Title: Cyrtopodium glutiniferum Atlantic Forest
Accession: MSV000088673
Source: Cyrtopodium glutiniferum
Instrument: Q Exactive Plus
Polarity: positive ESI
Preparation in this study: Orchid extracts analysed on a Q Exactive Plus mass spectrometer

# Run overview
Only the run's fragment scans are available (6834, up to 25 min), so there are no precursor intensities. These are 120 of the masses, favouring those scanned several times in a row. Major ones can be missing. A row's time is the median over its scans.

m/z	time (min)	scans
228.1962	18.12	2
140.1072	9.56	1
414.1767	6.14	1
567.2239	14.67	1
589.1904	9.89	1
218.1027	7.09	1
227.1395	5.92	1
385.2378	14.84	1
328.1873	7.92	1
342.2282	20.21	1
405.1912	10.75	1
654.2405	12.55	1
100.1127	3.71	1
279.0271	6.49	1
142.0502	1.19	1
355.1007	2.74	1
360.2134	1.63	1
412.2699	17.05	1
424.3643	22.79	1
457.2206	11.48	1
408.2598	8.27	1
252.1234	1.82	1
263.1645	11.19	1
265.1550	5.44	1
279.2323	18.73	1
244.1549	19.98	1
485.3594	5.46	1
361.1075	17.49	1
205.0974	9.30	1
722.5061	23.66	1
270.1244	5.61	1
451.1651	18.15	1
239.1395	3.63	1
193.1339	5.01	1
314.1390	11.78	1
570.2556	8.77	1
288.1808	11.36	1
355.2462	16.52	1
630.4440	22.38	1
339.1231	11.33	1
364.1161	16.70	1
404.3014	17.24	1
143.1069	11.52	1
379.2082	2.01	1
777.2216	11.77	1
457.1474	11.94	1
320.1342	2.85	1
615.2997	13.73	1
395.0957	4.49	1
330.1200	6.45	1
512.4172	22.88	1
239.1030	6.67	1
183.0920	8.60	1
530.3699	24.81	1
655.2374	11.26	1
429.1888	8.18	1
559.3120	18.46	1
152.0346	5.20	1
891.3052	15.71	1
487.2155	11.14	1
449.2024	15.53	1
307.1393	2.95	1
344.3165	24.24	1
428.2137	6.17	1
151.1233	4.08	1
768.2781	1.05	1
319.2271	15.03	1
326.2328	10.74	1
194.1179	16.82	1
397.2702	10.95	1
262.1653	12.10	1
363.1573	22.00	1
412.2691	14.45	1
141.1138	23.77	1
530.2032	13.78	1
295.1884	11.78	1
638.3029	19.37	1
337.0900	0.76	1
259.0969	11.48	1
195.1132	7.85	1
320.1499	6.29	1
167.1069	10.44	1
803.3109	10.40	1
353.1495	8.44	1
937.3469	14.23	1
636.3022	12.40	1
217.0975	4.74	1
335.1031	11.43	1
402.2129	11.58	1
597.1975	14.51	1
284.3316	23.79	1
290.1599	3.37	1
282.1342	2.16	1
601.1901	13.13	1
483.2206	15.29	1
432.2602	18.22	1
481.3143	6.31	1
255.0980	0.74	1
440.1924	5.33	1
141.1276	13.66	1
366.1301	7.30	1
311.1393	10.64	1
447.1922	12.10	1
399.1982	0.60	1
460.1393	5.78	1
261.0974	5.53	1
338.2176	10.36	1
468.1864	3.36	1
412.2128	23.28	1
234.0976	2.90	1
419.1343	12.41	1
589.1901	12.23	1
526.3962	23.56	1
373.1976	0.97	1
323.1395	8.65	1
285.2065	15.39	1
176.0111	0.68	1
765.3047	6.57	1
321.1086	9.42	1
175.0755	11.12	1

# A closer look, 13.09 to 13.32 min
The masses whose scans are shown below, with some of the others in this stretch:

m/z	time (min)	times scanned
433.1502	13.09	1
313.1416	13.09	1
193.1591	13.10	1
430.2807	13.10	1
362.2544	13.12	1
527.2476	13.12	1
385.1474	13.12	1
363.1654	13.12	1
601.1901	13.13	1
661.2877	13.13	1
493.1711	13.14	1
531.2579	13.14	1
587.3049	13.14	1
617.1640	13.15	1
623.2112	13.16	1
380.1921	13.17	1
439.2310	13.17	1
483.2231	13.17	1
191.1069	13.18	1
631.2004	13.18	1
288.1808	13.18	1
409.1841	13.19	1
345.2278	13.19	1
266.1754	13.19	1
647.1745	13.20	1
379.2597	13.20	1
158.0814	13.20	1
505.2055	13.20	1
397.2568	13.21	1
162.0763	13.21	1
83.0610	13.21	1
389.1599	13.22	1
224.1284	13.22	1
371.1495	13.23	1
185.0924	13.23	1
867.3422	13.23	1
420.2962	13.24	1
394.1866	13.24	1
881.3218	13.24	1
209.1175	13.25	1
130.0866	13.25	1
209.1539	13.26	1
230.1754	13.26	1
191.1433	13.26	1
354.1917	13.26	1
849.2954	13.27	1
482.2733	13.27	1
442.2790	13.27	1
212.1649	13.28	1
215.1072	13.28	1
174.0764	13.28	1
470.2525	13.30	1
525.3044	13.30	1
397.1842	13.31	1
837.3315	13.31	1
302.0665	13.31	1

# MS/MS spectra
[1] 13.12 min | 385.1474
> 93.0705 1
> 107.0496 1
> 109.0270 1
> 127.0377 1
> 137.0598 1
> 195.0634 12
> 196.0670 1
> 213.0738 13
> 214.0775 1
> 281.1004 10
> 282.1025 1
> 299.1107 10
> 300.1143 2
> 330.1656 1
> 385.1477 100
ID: [M+Na]+ of C16H26O9, probably CC(O)CC(=O)OC(C)CC(=O)OC(C)CC(=O)OC(C)CC(=O)O. Class: Carboxylic acids and derivatives.
Chance of each structure for C16H26O9 [M+Na]+:
0.78 CC(O)CC(=O)OC(C)CC(=O)OC(C)CC(=O)OC(C)CC(=O)O
0.22 none of these
Peak formulas, by exact mass:
93.0705: C7H9+
107.0496: C7H7O+
109.0270: C4H6NaO2+
127.0377: C4H8NaO3+
137.0598: C8H9O2+
195.0634: C8H12NaO4+ (loss of C8H14O5)
213.0738: C8H14NaO5+ (loss of C8H12O4)
281.1004: C12H18NaO6+ (loss of C4H8O3)
299.1107: C12H20NaO7+ (loss of C4H6O2)
385.1477: C16H26NaO9+ (precursor)

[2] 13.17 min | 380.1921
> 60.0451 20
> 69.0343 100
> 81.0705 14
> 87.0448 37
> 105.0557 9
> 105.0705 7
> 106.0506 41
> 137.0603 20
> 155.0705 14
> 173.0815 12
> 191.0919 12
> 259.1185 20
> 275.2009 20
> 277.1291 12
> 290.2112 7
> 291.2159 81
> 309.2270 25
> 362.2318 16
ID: Comes out with scan 1, and together they fit one molecule, C16H26O9, as [M+Na]+ there and [M+NH4]+ here. So this ion is probably C16H30NO9+.
Peak formulas, by exact mass:
69.0343: C4H5O+
81.0705: C6H9+
87.0448: C4H7O2+
105.0557: C4H9O3+
105.0705: C8H9+
137.0603: C8H9O2+
155.0705: C8H11O3+
173.0815: C8H13O4+
191.0919: C8H15O5+ (loss of C8H15NO4)
259.1185: C12H19O6+ (loss of C4H11NO3)
277.1291: C12H21O7+ (loss of C4H9NO2)

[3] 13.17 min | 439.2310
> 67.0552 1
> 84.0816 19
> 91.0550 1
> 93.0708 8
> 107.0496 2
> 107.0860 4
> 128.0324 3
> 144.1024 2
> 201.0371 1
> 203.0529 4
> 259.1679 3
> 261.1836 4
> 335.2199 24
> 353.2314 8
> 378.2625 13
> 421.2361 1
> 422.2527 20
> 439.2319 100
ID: Precursor loses C3H2O3 to 353.2314, C6H12O6 to 259.1679. By mass alone: 144.1024 C7H14NO2+, 107.0860 C8H11+, 107.0496 C7H7O+, 93.0708 C7H9+, 91.0550 C7H7+, 84.0816 C5H10N+.

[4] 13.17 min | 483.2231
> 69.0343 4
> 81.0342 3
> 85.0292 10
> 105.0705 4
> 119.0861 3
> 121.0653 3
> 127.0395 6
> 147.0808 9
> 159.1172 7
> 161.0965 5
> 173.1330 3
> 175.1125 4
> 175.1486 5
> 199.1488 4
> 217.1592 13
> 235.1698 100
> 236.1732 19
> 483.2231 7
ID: The ion is C24H35O10+. Class: Prenol lipids.
Peak formulas, by exact mass:
85.0292: C4H5O2+
127.0395: C6H7O3+
147.0808: C10H11O+
159.1172: C12H15+
161.0965: C11H13O+
175.1125: C12H15O+
175.1486: C13H19+
217.1592: C15H21O+
235.1698: C15H23O2+
483.2231: C24H35O10+ (precursor)

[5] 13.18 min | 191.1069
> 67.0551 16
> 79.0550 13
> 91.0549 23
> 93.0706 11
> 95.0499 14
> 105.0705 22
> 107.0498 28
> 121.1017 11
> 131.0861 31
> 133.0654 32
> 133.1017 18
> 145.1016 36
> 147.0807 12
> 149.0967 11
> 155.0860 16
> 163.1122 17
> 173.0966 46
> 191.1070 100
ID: The ion is C12H15O2+. Possibly formed in the source.
Peak formulas, by exact mass:
67.0551: C5H7+ (loss of C7H8O2)
79.0550: C6H7+ (loss of C6H8O2)
91.0549: C7H7+ (loss of C5H8O2)
93.0706: C7H9+ (loss of C5H6O2)
95.0499: C6H7O+ (loss of C6H8O)
105.0705: C8H9+ (loss of C4H6O2)
107.0498: C7H7O+ (loss of C5H8O)
121.1017: C9H13+ (loss of C3H2O2)
131.0861: C10H11+ (loss of C2H4O2)
133.0654: C9H9O+ (loss of C3H6O)
133.1017: C10H13+ (loss of C2H2O2)
145.1016: C11H13+ (loss of CH2O2)
147.0807: C10H11O+ (loss of C2H4O)
149.0967: C10H13O+ (loss of C2H2O)
155.0860: C12H11+ (loss of 2 H2O)
163.1122: C11H15O+ (loss of CO)
173.0966: C12H13O+ (loss of H2O)
191.1070: C12H15O2+ (precursor)

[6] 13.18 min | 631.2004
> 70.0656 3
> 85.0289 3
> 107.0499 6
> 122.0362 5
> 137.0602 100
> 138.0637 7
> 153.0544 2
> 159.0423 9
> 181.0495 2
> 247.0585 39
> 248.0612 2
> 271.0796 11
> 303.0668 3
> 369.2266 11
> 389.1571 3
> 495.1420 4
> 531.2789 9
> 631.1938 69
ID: Ion C29H36NaO14+, likely [M+Na]+ of C29H36O14; structure open.
Peak formulas, by exact mass:
107.0499: C7H7O+
137.0602: C8H9O2+
159.0423: C8H8NaO2+
247.0585: C11H12NaO5+
271.0796: C10H16NaO7+

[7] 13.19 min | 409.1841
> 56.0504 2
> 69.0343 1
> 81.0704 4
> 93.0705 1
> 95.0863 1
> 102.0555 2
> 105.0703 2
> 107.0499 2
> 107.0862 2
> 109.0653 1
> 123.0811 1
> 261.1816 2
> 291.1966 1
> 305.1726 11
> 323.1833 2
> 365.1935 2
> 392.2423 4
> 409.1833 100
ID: Best ion formula, uncertain: C19H30NaO8+. This scan alone may not settle the call.

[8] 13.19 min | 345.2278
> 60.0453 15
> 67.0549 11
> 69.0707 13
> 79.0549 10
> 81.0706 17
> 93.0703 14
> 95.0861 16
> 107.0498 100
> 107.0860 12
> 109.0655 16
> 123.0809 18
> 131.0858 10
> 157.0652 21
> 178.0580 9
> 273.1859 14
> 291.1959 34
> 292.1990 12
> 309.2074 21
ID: Ion C18H33O6+, likely [M+H]+ of C18H32O6; structure open.
Peak formulas, by exact mass:
67.0549: C5H7+
69.0707: C5H9+
79.0549: C6H7+
81.0706: C6H9+
93.0703: C7H9+
95.0861: C7H11+
107.0498: C7H7O+
107.0860: C8H11+
109.0655: C7H9O+
123.0809: C8H11O+
131.0858: C10H11+
157.0652: C11H9O+
273.1859: C18H25O2+
309.2074: C18H29O4+ (loss of 2 H2O)

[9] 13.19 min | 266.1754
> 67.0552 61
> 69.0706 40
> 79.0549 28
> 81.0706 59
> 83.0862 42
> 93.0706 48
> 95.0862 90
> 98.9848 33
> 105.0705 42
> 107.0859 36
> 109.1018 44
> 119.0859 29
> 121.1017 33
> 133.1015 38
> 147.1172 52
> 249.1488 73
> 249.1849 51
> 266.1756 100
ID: The ion is C15H24NO3+.
Peak formulas, by exact mass:
67.0552: C5H7+ (loss of C10H17NO3)
69.0706: C5H9+ (loss of C10H15NO3)
79.0549: C6H7+ (loss of C9H17NO3)
81.0706: C6H9+ (loss of C9H15NO3)
83.0862: C6H11+ (loss of C9H13NO3)
93.0706: C7H9+ (loss of C8H15NO3)
95.0862: C7H11+ (loss of C8H13NO3)
105.0705: C8H9+ (loss of C7H15NO3)
107.0859: C8H11+ (loss of C7H13NO3)
109.1018: C8H13+ (loss of C7H11NO3)
119.0859: C9H11+ (loss of C6H13NO3)
121.1017: C9H13+ (loss of C6H11NO3)
133.1015: C10H13+ (loss of C5H11NO3)
147.1172: C11H15+ (loss of C4H9NO3)
266.1756: C15H24NO3+ (precursor)

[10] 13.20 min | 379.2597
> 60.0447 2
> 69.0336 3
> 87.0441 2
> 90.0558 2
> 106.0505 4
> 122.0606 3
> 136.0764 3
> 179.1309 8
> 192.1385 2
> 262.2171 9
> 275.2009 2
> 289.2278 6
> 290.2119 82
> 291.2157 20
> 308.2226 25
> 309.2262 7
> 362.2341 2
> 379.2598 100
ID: Ion C21H35N2O4+, likely [M+H]+ of C21H34N2O4; structure open.

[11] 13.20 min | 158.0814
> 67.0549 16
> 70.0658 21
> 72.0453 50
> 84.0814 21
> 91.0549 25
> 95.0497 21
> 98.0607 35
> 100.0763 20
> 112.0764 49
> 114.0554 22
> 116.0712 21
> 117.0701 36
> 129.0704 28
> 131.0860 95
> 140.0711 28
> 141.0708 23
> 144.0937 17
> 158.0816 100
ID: Ion C7H12NO3+, likely [M+H]+ of C7H11NO3; structure open.
Peak formulas, by exact mass:
67.0549: C5H7+ (loss of C2H5NO3)
70.0658: C4H8N+ (loss of C3H4O3)
72.0453: C3H6NO+ (loss of C4H6O2)
84.0814: C5H10N+ (loss of C2H2O3)
95.0497: C6H7O+ (loss of CH5NO2)
98.0607: C5H8NO+ (loss of C2H4O2)
100.0763: C5H10NO+ (loss of C2H2O2)
112.0764: C6H10NO+ (loss of CH2O2)
114.0554: C5H8NO2+ (loss of C2H4O)
116.0712: C5H10NO2+ (loss of C2H2O)
140.0711: C7H10NO2+ (loss of H2O)
158.0816: C7H12NO3+ (precursor)

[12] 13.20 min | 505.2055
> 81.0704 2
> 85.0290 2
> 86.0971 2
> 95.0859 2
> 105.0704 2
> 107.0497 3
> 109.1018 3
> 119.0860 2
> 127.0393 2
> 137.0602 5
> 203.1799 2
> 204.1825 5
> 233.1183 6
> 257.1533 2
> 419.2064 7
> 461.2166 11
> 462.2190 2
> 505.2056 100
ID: Precursor loses CO2 to 461.2166, C3H2O3 to 419.2064. By mass alone: 127.0393 C6H7O3+, 119.0860 C9H11+, 109.1018 C8H13+, 107.0497 C7H7O+, 105.0704 C8H9+, 95.0859 C7H11+, 86.0971 C5H12N+, 85.0290 C4H5O2+, 81.0704 C6H9+.

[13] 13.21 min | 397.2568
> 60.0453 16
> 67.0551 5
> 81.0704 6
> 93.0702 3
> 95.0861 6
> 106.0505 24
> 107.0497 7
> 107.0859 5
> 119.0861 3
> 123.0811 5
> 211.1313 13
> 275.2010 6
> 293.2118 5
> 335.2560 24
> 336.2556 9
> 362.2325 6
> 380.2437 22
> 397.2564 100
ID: By mass alone: 123.0811 C8H11O+, 119.0861 C9H11+, 107.0859 C8H11+, 107.0497 C7H7O+, 106.0505 C3H8NO3+, 95.0861 C7H11+, 93.0702 C7H9+, 81.0704 C6H9+.

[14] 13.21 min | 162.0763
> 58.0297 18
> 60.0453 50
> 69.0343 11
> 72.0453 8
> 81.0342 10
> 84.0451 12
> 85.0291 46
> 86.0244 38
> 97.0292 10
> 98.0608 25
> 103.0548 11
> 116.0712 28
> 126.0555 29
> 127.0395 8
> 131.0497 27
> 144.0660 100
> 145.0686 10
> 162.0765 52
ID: The ion is C6H12NO4+.
Chance of each structure:
0.11 2-amino-3,4,5,6-tetrahydroxyhexanal, NC(C=O)C(O)C(O)C(O)CO as [M+H-H2O]+
0.05 Glucosamine, NC1C(O)OC(CO)C(O)C1O as [M+H-H2O]+
0.03 3-amino-2,3-dideoxy-scyllo-inosose, NC1CC(=O)C(O)C(O)C1O as [M+H]+
0.81 none of these
Peak formulas, by exact mass:
58.0297: C2H4NO+ (loss of C4H8O3)
60.0453: C2H6NO+ (loss of C4H6O3)
69.0343: C4H5O+ (loss of C2H7NO3)
72.0453: C3H6NO+ (loss of C3H6O3)
81.0342: C5H5O+
84.0451: C4H6NO+ (loss of C2H6O3)
85.0291: C4H5O2+ (loss of C2H7NO2)
86.0244: C3H4NO2+ (loss of C3H8O2)
97.0292: C5H5O2+
98.0608: C5H8NO+ (loss of CH2O2 + H2O)
116.0712: C5H10NO2+ (loss of CH2O2)
126.0555: C6H8NO2+ (loss of 2 H2O)
127.0395: C6H7O3+ (loss of H2O + NH3)
144.0660: C6H10NO3+ (loss of H2O)
162.0765: C6H12NO4+ (precursor)

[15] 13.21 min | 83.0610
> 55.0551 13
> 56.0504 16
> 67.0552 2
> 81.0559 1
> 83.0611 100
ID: Best ion formula, uncertain: C4H7N2+.
Chance of each structure for C4H6N2 [M+H]+:
0.09 Fomepizole, Cc1cn[nH]c1
0.07 4-methylimidazole, Cc1cnc[nH]1
0.05 1-Methylimidazole, Cn1ccnc1
0.04 2-Methylimidazole, Cc1ncc[nH]1
0.75 none of these
Peak formulas, by exact mass:
56.0504: C3H6N+ (loss of HCN)

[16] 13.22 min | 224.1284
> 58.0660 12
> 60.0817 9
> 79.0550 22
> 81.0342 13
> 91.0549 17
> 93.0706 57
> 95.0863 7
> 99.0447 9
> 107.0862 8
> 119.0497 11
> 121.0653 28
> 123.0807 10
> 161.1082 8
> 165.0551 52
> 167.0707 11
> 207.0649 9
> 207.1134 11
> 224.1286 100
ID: The ion is C12H18NO3+.
Peak formulas, by exact mass:
58.0660: C3H8N+ (loss of C9H10O3)
60.0817: C3H10N+ (loss of C9H8O3)
79.0550: C6H7+ (loss of C6H11NO3)
81.0342: C5H5O+ (loss of C7H13NO2)
91.0549: C7H7+ (loss of C5H11NO3)
93.0706: C7H9+ (loss of C5H9NO3)
95.0863: C7H11+ (loss of C5H7NO3)
99.0447: C5H7O2+ (loss of C7H11NO)
107.0862: C8H11+ (loss of C4H7NO3)
119.0497: C8H7O+ (loss of C4H11NO2)
121.0653: C8H9O+ (loss of C4H9NO2)
123.0807: C8H11O+ (loss of C4H7NO2)
165.0551: C9H9O3+ (loss of C3H9N)
167.0707: C9H11O3+ (loss of C3H7N)
224.1286: C12H18NO3+ (precursor)

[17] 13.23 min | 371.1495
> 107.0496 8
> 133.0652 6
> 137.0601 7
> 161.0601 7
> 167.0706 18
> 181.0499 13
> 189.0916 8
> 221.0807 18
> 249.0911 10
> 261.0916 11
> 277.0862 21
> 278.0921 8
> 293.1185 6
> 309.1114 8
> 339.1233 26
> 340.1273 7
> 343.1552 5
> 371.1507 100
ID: The ion is C21H23O6+.
Peak formulas, by exact mass:
107.0496: C7H7O+
133.0652: C9H9O+
137.0601: C8H9O2+
161.0601: C10H9O2+
167.0706: C9H11O3+
181.0499: C9H9O4+ (loss of C12H14O2)
189.0916: C12H13O2+ (loss of C9H10O4)
261.0916: C18H13O2+
293.1185: C19H17O3+ (loss of C2H6O3)
343.1552: C20H23O5+ (loss of CO)
371.1507: C21H23O6+ (precursor)

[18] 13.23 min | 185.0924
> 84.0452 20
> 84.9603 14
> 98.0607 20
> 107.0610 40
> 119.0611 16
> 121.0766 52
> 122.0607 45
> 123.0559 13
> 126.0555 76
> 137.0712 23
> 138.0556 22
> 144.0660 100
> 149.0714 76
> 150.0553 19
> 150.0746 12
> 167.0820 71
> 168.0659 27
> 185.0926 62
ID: The ion is C8H13N2O3+.
Peak formulas, by exact mass:
84.0452: C4H6NO+ (loss of C4H7NO2)
98.0607: C5H8NO+ (loss of C3H5NO2)
107.0610: C6H7N2+ (loss of C2H6O3)
119.0611: C7H7N2+
121.0766: C7H9N2+ (loss of CH2O2 + H2O)
122.0607: C7H8NO+ (loss of CH5NO2)
123.0559: C6H7N2O+ (loss of C2H6O2)
126.0555: C6H8NO2+ (loss of C2H5NO)
137.0712: C7H9N2O+ (loss of CH4O2)
138.0556: C7H8NO2+ (loss of CH5NO)
144.0660: C6H10NO3+ (loss of C2H3N)
149.0714: C8H9N2O+ (loss of 2 H2O)
150.0553: C8H8NO2+ (loss of H2O + NH3)
167.0820: C8H11N2O2+ (loss of H2O)
168.0659: C8H10NO3+ (loss of NH3)
185.0926: C8H13N2O3+ (precursor)

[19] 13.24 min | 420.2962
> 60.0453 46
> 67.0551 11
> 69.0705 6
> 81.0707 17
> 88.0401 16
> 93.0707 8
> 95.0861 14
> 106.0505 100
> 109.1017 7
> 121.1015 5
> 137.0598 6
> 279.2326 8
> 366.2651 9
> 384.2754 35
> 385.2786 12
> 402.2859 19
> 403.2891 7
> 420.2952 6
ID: Ion C21H42NO7+, likely [M+H]+ of C21H41NO7; structure open.
Peak formulas, by exact mass:
60.0453: C2H6NO+
67.0551: C5H7+
69.0705: C5H9+
81.0707: C6H9+
88.0401: C3H6NO2+
93.0707: C7H9+
95.0861: C7H11+
106.0505: C3H8NO3+
109.1017: C8H13+
121.1015: C9H13+
137.0598: C8H9O2+
279.2326: C18H31O2+
366.2651: C21H36NO4+ (loss of 3 H2O)
384.2754: C21H38NO5+ (loss of 2 H2O)
402.2859: C21H40NO6+ (loss of H2O)
420.2952: C21H42NO7+ (precursor)

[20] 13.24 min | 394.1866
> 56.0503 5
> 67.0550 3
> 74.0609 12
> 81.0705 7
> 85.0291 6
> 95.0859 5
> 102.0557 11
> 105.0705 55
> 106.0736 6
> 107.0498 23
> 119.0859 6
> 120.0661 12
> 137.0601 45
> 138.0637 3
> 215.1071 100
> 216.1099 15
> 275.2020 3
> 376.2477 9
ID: Ion C20H28NO7+, likely [M+NH4]+ of C20H24O7; structure open. Class: Stilbenes.
Chance of each structure for C20H24O7 [M+NH4]+:
0.14 OCC1OC(Oc2cc(O)cc(CCc3ccccc3)c2)C(O)C(O)C1O (in silico)
0.03 OCC1OC(Oc2ccc(CCc3ccccc3)c(O)c2)C(O)C(O)C1O
0.83 none of these
Peak formulas, by exact mass:
81.0705: C6H9+
85.0291: C4H5O2+
95.0859: C7H11+
105.0705: C8H9+
107.0498: C7H7O+
119.0859: C9H11+
137.0601: C8H9O2+
215.1071: C14H15O2+ (loss of C6H13NO5)

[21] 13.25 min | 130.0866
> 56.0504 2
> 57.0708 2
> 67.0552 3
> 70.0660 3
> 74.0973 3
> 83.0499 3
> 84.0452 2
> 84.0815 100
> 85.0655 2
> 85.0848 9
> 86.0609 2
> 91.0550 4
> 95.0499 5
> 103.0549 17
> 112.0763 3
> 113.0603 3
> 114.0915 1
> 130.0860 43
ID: Ion C6H12NO2+, likely [M+H]+ of C6H11NO2; structure open.
Peak formulas, by exact mass:
84.0815: C5H10N+ (loss of CH2O2)
95.0499: C6H7O+ (loss of H2O + NH3)
130.0860: C6H12NO2+ (precursor)

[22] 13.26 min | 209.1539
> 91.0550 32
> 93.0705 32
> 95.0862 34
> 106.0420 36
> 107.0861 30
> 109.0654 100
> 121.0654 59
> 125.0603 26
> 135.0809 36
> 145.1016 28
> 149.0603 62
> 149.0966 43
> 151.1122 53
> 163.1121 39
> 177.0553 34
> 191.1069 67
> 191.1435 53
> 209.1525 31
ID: The ion is C13H21O2+. Possibly formed in the source.
Peak formulas, by exact mass:
91.0550: C7H7+ (loss of C6H14O2)
93.0705: C7H9+ (loss of C6H12O2)
95.0862: C7H11+ (loss of C6H10O2)
106.0420: C7H6O+•
107.0861: C8H11+ (loss of C5H10O2)
109.0654: C7H9O+ (loss of C6H12O)
121.0654: C8H9O+ (loss of C5H12O)
125.0603: C7H9O2+ (loss of C6H12)
135.0809: C9H11O+ (loss of C4H10O)
145.1016: C11H13+
149.0966: C10H13O+ (loss of C3H8O)
151.1122: C10H15O+ (loss of C3H6O)
163.1121: C11H15O+ (loss of C2H6O)
191.1435: C13H19O+ (loss of H2O)
209.1525: C13H21O2+ (precursor)

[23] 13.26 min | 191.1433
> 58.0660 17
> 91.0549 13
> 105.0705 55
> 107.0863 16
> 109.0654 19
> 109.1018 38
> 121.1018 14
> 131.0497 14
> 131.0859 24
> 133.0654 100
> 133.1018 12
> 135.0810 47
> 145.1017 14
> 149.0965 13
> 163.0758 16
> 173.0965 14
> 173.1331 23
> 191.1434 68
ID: The ion is C13H19O+. Possibly formed in the source.
Peak formulas, by exact mass:
91.0549: C7H7+ (loss of C6H12O)
105.0705: C8H9+ (loss of C5H10O)
107.0863: C8H11+ (loss of C5H8O)
109.0654: C7H9O+ (loss of C6H10)
109.1018: C8H13+ (loss of C5H6O)
121.1018: C9H13+ (loss of C4H6O)
131.0859: C10H11+ (loss of C3H8O)
133.0654: C9H9O+ (loss of C4H10)
133.1018: C10H13+ (loss of C3H6O)
135.0810: C9H11O+ (loss of C4H8)
145.1017: C11H13+ (loss of C2H6O)
149.0965: C10H13O+ (loss of C3H6)
173.1331: C13H17+ (loss of H2O)
191.1434: C13H19O+ (precursor)

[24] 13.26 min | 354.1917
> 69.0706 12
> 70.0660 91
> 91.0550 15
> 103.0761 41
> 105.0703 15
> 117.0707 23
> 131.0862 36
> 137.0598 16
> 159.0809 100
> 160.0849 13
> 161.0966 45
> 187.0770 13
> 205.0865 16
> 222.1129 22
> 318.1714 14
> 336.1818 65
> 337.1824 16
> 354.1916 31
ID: The ion is C18H28NO6+.
Peak formulas, by exact mass:
69.0706: C5H9+
70.0660: C4H8N+
91.0550: C7H7+
103.0761: C5H11O2+
105.0703: C8H9+
117.0707: C9H9+
131.0862: C10H11+
137.0598: C8H9O2+
159.0809: C11H11O+ (loss of C7H17NO5)
161.0966: C11H13O+ (loss of C7H15NO5)
187.0770: C12H11O2+
205.0865: C12H13O3+ (loss of C6H15NO3)
222.1129: C12H16NO3+ (loss of C6H12O3)
318.1714: C18H24NO4+ (loss of 2 H2O)
336.1818: C18H26NO5+ (loss of H2O)
354.1916: C18H28NO6+ (precursor)

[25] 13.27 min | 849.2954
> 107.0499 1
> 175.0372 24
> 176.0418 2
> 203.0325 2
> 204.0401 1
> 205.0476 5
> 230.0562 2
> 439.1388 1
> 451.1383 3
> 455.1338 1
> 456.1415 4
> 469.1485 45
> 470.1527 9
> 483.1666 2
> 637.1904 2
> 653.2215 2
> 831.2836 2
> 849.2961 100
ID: Ion C42H50NaO17+, likely [M+Na]+ of C42H50O17; structure open. Class: Furanoid lignans.
Peak formulas, by exact mass:
175.0372: C8H8NaO3+
205.0476: C9H10NaO4+
451.1383: C23H24NaO8+
469.1485: C23H26NaO9+
849.2961: C42H50NaO17+ (precursor)

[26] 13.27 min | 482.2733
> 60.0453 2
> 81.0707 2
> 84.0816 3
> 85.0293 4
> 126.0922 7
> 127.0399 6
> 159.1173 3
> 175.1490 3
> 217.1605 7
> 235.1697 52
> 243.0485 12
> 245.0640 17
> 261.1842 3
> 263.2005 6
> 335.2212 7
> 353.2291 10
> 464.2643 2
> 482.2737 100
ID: Ion C23H41NNaO8+, likely [M+Na]+ of C23H41NO8; structure open. Class: Carboxylic acids and derivatives. This ion alone may not settle the call.
Peak formulas, by exact mass:
60.0453: C2H6NO+
81.0707: C6H9+
84.0816: C5H10N+
85.0293: C4H5O2+
126.0922: C7H12NO+
127.0399: C6H7O3+
159.1173: C12H15+
175.1490: C13H19+
217.1605: C15H21O+
235.1697: C15H23O2+
243.0485: C8H12NaO7+
245.0640: C8H14NaO7+
261.1842: C15H26NaO2+
335.2212: C18H32NaO4+ (loss of C5H9NO4)
464.2643: C23H39NNaO7+ (loss of H2O)
482.2737: C23H41NNaO8+ (precursor)

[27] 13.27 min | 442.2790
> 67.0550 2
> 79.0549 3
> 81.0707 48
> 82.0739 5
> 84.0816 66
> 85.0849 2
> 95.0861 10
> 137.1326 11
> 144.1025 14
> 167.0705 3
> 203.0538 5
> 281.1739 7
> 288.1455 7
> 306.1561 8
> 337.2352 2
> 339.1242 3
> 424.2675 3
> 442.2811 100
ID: Elutes with scan 19, and the two masses fit one molecule, C21H41NO7, as [M+H]+ there and [M+Na]+ here. Without that clue: By mass alone: 144.1025 C7H14NO2+, 95.0861 C7H11+, 84.0816 C5H10N+, 81.0707 C6H9+.

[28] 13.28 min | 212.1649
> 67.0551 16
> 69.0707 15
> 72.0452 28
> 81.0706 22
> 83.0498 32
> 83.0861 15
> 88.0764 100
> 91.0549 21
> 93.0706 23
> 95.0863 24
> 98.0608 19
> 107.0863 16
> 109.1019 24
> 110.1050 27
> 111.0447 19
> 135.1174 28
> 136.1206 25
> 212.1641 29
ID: The ion is C12H22NO2+.
Peak formulas, by exact mass:
67.0551: C5H7+ (loss of C7H15NO2)
69.0707: C5H9+ (loss of C7H13NO2)
72.0452: C3H6NO+ (loss of C9H16O)
81.0706: C6H9+ (loss of C6H13NO2)
83.0498: C5H7O+ (loss of C7H15NO)
83.0861: C6H11+ (loss of C6H11NO2)
88.0764: C4H10NO+ (loss of C8H12O)
91.0549: C7H7+
93.0706: C7H9+ (loss of C5H13NO2)
95.0863: C7H11+ (loss of C5H11NO2)
98.0608: C5H8NO+ (loss of C7H14O)
107.0863: C8H11+ (loss of C4H11NO2)
109.1019: C8H13+ (loss of C4H9NO2)
111.0447: C6H7O2+ (loss of C6H15N)
135.1174: C10H15+ (loss of C2H7NO2)
212.1641: C12H22NO2+ (precursor)

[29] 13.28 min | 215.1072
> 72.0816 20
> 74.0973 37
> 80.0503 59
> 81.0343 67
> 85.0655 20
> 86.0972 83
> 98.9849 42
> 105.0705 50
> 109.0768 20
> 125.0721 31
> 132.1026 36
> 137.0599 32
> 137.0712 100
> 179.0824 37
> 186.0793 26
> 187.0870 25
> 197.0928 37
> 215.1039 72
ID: Precursor loses C6H6 to 137.0599. By mass alone: 109.0768 C6H9N2+, 105.0705 C8H9+, 86.0972 C5H12N+, 81.0343 C5H5O+, 80.0503 C5H6N+, 74.0973 C4H12N+, 72.0816 C4H10N+.

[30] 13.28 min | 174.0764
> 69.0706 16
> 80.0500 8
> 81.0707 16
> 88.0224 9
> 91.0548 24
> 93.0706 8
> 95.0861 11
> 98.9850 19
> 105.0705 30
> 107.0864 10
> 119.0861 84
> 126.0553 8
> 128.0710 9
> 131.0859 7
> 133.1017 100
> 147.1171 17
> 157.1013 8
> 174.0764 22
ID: Best ion formula, uncertain: C7H12NO4+. This spectrum alone may not be enough to confirm it. Much of the strong signal is not assigned to this ion.

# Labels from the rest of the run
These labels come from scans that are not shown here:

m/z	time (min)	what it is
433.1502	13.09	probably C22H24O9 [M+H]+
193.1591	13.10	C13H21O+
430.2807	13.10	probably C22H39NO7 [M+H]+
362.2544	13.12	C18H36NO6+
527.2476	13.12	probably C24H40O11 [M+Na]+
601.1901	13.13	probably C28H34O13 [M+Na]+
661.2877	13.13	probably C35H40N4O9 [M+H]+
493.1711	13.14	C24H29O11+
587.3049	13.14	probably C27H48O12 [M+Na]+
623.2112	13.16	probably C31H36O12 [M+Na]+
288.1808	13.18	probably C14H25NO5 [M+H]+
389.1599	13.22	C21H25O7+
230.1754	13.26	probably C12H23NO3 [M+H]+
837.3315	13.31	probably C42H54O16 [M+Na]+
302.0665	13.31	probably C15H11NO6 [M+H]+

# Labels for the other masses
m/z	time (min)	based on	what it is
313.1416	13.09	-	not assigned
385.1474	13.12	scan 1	likely CC(O)CC(=O)OC(C)CC(=O)OC(C)CC(=O)OC(C)CC(=O)O, C16H26O9 [M+Na]+
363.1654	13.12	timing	probably [M+H]+ of the molecule that gives 385.1474 (C16H26O9)
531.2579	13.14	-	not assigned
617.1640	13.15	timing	probably [M+K]+ of the molecule that gives 601.1901 (C28H34O13)
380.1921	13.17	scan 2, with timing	probably [M+NH4]+ of the molecule that gives 385.1474 (C16H26O9)
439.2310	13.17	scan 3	not assigned
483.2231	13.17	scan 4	C24H35O10+
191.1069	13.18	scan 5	C12H15O2+
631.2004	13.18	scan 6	probably C29H36O14 [M+Na]+
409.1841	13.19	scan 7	tentatively C19H30NaO8+
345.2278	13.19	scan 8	probably C18H32O6 [M+H]+
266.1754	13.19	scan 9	C15H24NO3+
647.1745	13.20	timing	probably [M+K]+ of the molecule that gives 631.2004 (C29H36O14)
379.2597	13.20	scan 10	probably C21H34N2O4 [M+H]+
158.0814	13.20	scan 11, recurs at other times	probably C7H11NO3 [M+H]+ (perhaps background, or a peak's tail)
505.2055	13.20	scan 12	not assigned
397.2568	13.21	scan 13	not assigned
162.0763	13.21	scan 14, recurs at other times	C6H12NO4+ (perhaps background, or a peak's tail)
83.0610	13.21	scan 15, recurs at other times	tentatively C4H7N2+ (perhaps background, or a peak's tail)
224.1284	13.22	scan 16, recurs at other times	C12H18NO3+ (perhaps background, or a peak's tail)
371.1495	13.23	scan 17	C21H23O6+
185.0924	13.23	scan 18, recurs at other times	C8H13N2O3+ (perhaps background, or a peak's tail)
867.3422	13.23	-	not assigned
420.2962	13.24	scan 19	probably C21H41NO7 [M+H]+
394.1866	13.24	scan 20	probably C20H24O7 [M+NH4]+
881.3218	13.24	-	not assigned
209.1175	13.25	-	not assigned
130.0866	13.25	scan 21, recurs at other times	probably C6H11NO2 [M+H]+ (perhaps background, or a peak's tail)
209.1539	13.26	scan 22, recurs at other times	C13H21O2+ (perhaps background, or a peak's tail)
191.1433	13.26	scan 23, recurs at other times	C13H19O+ (perhaps background, or a peak's tail)
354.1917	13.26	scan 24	C18H28NO6+
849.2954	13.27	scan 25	probably C42H50O17 [M+Na]+
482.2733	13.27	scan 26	probably C23H41NO8 [M+Na]+
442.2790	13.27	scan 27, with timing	probably [M+Na]+ of the molecule that gives 420.2962 (C21H41NO7)
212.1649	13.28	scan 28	C12H22NO2+
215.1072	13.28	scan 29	not assigned
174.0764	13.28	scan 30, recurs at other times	tentatively C7H12NO4+ (the spectrum may be mixed) (perhaps background, or a peak's tail)
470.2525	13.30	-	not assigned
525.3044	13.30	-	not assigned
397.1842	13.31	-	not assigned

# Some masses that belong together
- At 13.12 min, 3 masses probably come from one molecule, likely CC(O)CC(=O)OC(C)CC(=O)OC(C)CC(=O)OC(C)CC(=O)O (C16H26O9): 385.1474 [M+Na]+, 363.1654 [M+H]+ and 380.1921 [M+NH4]+.
- At 13.13 min, 2 masses probably come from one molecule, C28H34O13: 601.1901 [M+Na]+ and 617.1640 [M+K]+.
- At 13.18 min, 2 masses probably come from one molecule, C29H36O14: 631.2004 [M+Na]+ and 647.1745 [M+K]+.
- At 13.24 min, 2 masses probably come from one molecule, C21H41NO7: 420.2962 [M+H]+ and 442.2790 [M+Na]+.